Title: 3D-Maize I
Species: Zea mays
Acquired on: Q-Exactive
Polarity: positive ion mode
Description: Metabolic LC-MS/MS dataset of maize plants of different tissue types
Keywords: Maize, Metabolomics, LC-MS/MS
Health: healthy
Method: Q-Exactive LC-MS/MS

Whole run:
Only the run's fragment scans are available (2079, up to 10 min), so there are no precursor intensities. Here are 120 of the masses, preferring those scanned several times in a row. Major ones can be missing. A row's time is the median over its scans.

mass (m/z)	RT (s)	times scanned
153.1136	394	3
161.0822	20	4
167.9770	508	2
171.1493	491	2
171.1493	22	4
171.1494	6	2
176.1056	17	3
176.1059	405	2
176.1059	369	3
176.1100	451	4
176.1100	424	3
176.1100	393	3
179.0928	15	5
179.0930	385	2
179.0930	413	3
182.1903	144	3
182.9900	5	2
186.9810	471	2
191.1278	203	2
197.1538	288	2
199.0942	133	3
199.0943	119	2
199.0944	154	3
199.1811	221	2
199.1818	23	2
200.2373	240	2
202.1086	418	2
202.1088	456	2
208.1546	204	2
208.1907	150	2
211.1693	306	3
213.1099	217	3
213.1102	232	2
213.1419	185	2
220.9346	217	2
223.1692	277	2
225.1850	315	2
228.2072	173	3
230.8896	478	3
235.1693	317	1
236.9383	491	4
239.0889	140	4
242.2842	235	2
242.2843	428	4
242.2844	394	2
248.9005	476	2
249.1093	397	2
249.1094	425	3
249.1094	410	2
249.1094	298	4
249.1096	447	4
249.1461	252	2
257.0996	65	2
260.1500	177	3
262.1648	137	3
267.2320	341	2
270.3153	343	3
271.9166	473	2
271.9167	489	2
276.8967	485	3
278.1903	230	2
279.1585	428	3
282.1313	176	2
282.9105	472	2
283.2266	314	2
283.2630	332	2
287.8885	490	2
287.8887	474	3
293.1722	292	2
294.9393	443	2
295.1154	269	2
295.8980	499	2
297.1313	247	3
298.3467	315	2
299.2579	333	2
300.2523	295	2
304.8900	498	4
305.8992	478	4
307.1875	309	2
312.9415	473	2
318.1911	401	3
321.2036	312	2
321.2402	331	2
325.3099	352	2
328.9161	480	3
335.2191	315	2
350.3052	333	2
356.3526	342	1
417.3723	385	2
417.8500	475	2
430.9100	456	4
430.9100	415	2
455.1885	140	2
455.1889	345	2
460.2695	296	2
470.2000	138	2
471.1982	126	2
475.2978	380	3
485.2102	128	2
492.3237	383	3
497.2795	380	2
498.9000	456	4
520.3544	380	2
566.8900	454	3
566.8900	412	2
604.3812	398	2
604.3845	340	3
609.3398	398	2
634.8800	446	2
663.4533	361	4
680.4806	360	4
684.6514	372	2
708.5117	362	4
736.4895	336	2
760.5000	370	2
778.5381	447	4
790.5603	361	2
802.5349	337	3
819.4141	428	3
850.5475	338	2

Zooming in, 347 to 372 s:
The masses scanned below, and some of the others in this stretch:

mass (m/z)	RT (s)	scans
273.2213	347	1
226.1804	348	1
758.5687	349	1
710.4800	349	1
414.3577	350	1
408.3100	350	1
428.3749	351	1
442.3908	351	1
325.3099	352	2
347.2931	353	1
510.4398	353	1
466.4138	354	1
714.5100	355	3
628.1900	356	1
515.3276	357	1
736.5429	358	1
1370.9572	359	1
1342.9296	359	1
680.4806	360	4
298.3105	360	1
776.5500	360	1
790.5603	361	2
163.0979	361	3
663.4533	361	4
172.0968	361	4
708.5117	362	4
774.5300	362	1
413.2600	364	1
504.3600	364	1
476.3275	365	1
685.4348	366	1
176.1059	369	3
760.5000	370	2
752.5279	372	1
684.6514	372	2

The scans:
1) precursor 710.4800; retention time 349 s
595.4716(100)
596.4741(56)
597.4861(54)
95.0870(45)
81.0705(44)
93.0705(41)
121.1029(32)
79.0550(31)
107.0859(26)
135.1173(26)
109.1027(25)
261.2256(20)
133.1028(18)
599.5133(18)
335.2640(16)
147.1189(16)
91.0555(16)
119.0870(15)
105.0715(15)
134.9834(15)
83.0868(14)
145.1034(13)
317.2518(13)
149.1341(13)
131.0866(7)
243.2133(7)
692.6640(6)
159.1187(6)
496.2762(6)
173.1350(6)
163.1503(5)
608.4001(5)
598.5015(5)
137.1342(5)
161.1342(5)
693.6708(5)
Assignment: Composition C39H69NO8P+; not identified further.

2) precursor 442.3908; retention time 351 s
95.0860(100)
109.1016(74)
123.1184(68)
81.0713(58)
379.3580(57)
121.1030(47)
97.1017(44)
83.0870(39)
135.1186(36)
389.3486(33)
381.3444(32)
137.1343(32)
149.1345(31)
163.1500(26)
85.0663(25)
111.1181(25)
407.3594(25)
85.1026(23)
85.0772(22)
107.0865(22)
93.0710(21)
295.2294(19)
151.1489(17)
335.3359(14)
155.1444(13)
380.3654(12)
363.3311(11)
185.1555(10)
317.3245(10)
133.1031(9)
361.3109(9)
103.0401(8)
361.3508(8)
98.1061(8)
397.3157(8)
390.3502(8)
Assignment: Fragments with one fitting formula: 155.1444 C10H19O+, 151.1489 C11H19+, 109.1016 C8H13+, 107.0865 C8H11+, 103.0401 C4H7O3+, 97.1017 C7H13+, 95.0860 C7H11+. No confident formula. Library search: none.

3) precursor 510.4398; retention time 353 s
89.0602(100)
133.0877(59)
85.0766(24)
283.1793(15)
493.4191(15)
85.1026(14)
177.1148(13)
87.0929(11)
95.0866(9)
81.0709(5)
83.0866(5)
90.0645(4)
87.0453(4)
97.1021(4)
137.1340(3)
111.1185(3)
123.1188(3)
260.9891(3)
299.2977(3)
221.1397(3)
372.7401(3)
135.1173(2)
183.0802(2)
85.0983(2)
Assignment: Fragments with one fitting formula: 95.0866 C7H11+, 89.0602 C4H9O2+, 85.0766 C4H9N2+, 81.0709 C6H9+. Commonly read as 89.0602 (polyethylene glycol unit), though other structures fit. No confident formula. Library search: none.

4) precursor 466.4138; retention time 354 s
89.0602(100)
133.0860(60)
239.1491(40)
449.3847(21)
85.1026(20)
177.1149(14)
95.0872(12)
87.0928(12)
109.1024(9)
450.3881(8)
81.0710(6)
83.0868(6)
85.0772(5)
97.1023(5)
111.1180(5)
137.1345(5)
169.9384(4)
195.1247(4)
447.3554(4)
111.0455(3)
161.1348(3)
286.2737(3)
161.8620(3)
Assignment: Fragments with one fitting formula: 89.0602 C4H9O2+, 81.0710 C6H9+. Commonly read as 89.0602 (polyethylene glycol unit), though other structures fit. No confident formula. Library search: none.

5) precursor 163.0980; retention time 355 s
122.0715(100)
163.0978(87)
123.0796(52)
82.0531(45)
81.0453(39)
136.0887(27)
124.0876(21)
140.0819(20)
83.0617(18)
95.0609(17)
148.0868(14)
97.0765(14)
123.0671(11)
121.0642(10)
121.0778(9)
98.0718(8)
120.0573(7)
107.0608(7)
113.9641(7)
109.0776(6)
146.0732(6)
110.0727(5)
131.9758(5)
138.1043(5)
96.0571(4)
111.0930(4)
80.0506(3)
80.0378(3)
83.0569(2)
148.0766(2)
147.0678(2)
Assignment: Composition C8H11N4+; not identified further. (p = 1.00).
Peak formulas, by exact mass: 81.0453 = C4H5N2+; 95.0609 = C5H7N2+; 97.0765 = C5H9N2+; 98.0718 = C4H8N3+; 107.0608 = C6H7N2+; 121.0642 = C6H7N3+•; 122.0715 = C6H8N3+; 123.0671 = C5H7N4+; 123.0796 = C6H9N3+•; 124.0876 = C6H10N3+; 163.0978 = precursor

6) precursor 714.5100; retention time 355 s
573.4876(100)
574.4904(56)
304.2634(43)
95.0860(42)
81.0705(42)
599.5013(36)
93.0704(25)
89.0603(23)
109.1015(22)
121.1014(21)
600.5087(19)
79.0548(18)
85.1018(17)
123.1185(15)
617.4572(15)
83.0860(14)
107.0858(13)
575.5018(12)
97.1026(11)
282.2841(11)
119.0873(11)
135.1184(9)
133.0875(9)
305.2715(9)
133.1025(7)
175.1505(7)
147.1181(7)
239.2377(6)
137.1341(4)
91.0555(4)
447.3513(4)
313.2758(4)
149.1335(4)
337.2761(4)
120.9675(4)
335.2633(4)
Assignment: PE 34:3, C39H72NO8P, [M+H]+; phosphatidylethanolamine by its class-specific fragments.
Peak formulas, by exact mass: 79.0548 = C6H7+; 81.0705 = C6H9+; 83.0860 = C6H11+; 85.1018 = C6H13+; 91.0555 = C7H7+; 93.0704 = C7H9+; 95.0860 = C7H11+; 107.0858 = C8H11+; 109.1015 = C8H13+; 121.1014 = C9H13+; 133.1025 = C10H13+; 147.1181 = C11H15+; 239.2377 = C16H31O+; 304.2634 = C20H34NO+; 313.2758 = C19H37O3+; 573.4876 = C37H65O4+; 617.4572 = C34H66O7P+

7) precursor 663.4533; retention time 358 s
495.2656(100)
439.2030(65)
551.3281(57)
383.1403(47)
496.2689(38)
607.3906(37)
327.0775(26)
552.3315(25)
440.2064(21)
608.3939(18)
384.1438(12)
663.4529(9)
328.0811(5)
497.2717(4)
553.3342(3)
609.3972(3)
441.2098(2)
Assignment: C42H63O4P, seen as [M+H]+. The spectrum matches Tris(2,4-di-tert-butylphenyl)phosphate, CC(C)(C)c1ccc(OP(=O)(Oc2ccc(C(C)(C)C)cc2C(C)(C)C)Oc2ccc(C(C)(C)C)cc2C(C)(C)C)c(C(C)(C)C)c1 (MSI level 2).
Peak formulas, by exact mass: 383.1403 = C22H24O4P+; 439.2030 = C26H32O4P+; 495.2656 = C30H40O4P+; 551.3281 = C34H48O4P+; 607.3906 = C38H56O4P+; 663.4529 = precursor

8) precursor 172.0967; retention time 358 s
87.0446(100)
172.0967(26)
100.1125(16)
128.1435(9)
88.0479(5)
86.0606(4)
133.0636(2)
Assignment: Composition C8H14NO3+; not identified further. (p = 0.99).
Peak formulas, by exact mass: 87.0446 = C4H7O2+; 100.1125 = C6H14N+; 172.0967 = precursor

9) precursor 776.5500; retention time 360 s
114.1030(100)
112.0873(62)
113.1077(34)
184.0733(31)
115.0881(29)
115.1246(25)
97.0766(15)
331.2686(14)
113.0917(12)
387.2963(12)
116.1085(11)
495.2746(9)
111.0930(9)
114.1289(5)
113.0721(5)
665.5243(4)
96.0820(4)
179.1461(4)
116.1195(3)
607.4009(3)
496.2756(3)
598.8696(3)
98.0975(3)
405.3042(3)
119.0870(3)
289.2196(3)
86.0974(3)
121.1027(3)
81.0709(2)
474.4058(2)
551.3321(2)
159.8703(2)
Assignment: Fragments with one fitting formula: 114.1030 C5H12N3+, 113.1077 C6H13N2+, 112.0873 C5H10N3+, 97.0766 C5H9N2+. No confident formula. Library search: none.

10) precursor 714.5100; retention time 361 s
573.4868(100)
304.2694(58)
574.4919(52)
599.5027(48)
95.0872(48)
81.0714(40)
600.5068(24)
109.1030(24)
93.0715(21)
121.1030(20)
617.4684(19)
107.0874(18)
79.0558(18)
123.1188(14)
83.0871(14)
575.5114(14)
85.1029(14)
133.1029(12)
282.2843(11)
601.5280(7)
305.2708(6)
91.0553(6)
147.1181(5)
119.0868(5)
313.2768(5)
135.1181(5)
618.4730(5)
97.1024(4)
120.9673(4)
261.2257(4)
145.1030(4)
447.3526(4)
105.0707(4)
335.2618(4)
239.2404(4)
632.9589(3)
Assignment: Lipid: PE 34:3 (C39H72NO8P, [M+H]+).
Peak formulas, by exact mass: 91.0553 = C7H7+; 97.1024 = C7H13+; 105.0707 = C8H9+; 119.0868 = C9H11+; 135.1181 = C10H15+; 147.1181 = C11H15+

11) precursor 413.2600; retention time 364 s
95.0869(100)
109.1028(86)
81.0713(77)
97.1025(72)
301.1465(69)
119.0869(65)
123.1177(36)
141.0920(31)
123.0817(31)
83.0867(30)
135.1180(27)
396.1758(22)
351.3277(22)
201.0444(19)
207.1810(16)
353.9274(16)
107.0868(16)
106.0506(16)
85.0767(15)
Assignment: Fragments with one fitting formula: 141.0920 C8H13O2+, 135.1180 C10H15+, 123.1177 C9H15+, 106.0506 C3H8NO3+, 85.0767 C4H9N2+. No confident formula. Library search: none.

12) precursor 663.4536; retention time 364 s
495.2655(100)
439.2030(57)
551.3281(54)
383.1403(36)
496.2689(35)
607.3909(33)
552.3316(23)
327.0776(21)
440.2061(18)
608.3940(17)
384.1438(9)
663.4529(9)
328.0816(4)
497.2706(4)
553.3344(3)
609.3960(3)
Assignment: Putatively Tris(2,4-di-tert-butylphenyl)phosphate (C42H63O4P, [M+H]+): CC(C)(C)c1ccc(OP(=O)(Oc2ccc(C(C)(C)C)cc2C(C)(C)C)Oc2ccc(C(C)(C)C)cc2C(C)(C)C)c(C(C)(C)C)c1.
Peak formulas, by exact mass: 383.1403 = C22H24O4P+; 439.2030 = C26H32O4P+; 495.2655 = C30H40O4P+; 551.3281 = C34H48O4P+; 607.3909 = C38H56O4P+; 663.4529 = precursor

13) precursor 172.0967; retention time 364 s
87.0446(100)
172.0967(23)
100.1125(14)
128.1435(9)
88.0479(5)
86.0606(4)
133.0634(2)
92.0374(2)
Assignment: Composition C8H14NO3+; not identified further. (p = 0.99).
Peak formulas, by exact mass: 87.0446 = C4H7O2+; 100.1125 = C6H14N+; 172.0967 = precursor

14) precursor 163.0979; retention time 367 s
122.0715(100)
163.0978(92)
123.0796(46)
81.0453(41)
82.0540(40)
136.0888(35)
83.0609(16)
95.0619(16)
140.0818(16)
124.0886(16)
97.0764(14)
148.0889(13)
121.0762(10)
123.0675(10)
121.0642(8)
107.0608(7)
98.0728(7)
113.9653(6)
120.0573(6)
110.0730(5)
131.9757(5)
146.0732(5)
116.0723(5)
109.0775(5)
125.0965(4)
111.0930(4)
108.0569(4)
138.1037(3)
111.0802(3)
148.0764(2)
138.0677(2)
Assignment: Composition C8H11N4+; not identified further. (p = 1.00).
Peak formulas, by exact mass: 81.0453 = C4H5N2+; 83.0609 = C4H7N2+; 97.0764 = C5H9N2+; 107.0608 = C6H7N2+; 121.0762 = C7H9N2+; 122.0715 = C6H8N3+; 123.0675 = C5H7N4+; 123.0796 = C6H9N3+•; 163.0978 = precursor

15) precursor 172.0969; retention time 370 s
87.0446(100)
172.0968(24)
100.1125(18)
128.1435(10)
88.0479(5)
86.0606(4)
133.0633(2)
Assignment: Composition C8H14NO3+; not identified further. (p = 0.99).
Peak formulas, by exact mass: 87.0446 = C4H7O2+; 100.1125 = C6H14N+; 172.0968 = precursor

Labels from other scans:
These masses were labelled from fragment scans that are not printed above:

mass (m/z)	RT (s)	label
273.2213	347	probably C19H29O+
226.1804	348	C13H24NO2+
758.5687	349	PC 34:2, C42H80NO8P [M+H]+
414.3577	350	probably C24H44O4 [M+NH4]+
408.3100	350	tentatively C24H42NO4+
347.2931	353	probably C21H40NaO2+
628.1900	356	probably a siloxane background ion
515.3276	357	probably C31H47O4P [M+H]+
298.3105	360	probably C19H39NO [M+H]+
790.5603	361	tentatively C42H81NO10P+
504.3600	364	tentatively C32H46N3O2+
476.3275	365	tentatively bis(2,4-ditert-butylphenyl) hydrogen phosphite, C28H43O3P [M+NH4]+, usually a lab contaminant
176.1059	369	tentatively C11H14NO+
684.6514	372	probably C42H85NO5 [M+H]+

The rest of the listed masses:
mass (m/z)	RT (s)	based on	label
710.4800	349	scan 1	probably C39H69NO8P+
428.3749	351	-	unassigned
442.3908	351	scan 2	unassigned
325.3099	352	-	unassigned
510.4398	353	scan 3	unassigned
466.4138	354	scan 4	unassigned
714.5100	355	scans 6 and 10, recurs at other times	PE 34:3, C39H72NO8P [M+H]+ (perhaps background, or a peak's tail)
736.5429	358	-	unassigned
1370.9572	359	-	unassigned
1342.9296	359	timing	probably [2M+NH4]+ of the molecule that gives 663.4533 (putatively Tris(2,4-di-tert-butylphenyl)phosphate), usually a lab contaminant
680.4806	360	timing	probably [M+NH4]+ of the molecule that gives 663.4533 (putatively Tris(2,4-di-tert-butylphenyl)phosphate), usually a lab contaminant
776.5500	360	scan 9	unassigned
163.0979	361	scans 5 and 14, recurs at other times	C8H11N4+ (perhaps background, or a peak's tail)
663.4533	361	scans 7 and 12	putatively Tris(2,4-di-tert-butylphenyl)phosphate, C42H63O4P [M+H]+, usually a lab contaminant
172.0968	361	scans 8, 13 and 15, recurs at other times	C8H14NO3+ (perhaps background, or a peak's tail)
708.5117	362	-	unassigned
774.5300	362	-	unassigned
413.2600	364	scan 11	unassigned
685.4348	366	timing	probably [M+Na]+ of the molecule that gives 663.4533 (putatively Tris(2,4-di-tert-butylphenyl)phosphate), usually a lab contaminant
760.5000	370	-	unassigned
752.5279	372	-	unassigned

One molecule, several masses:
- At 361 s, 4 masses probably come from one molecule, putatively Tris(2,4-di-tert-butylphenyl)phosphate (C42H63O4P), usually a lab contaminant: 663.4533 [M+H]+, 685.4348 [M+Na]+, 680.4806 [M+NH4]+ and 1342.9296 [2M+NH4]+.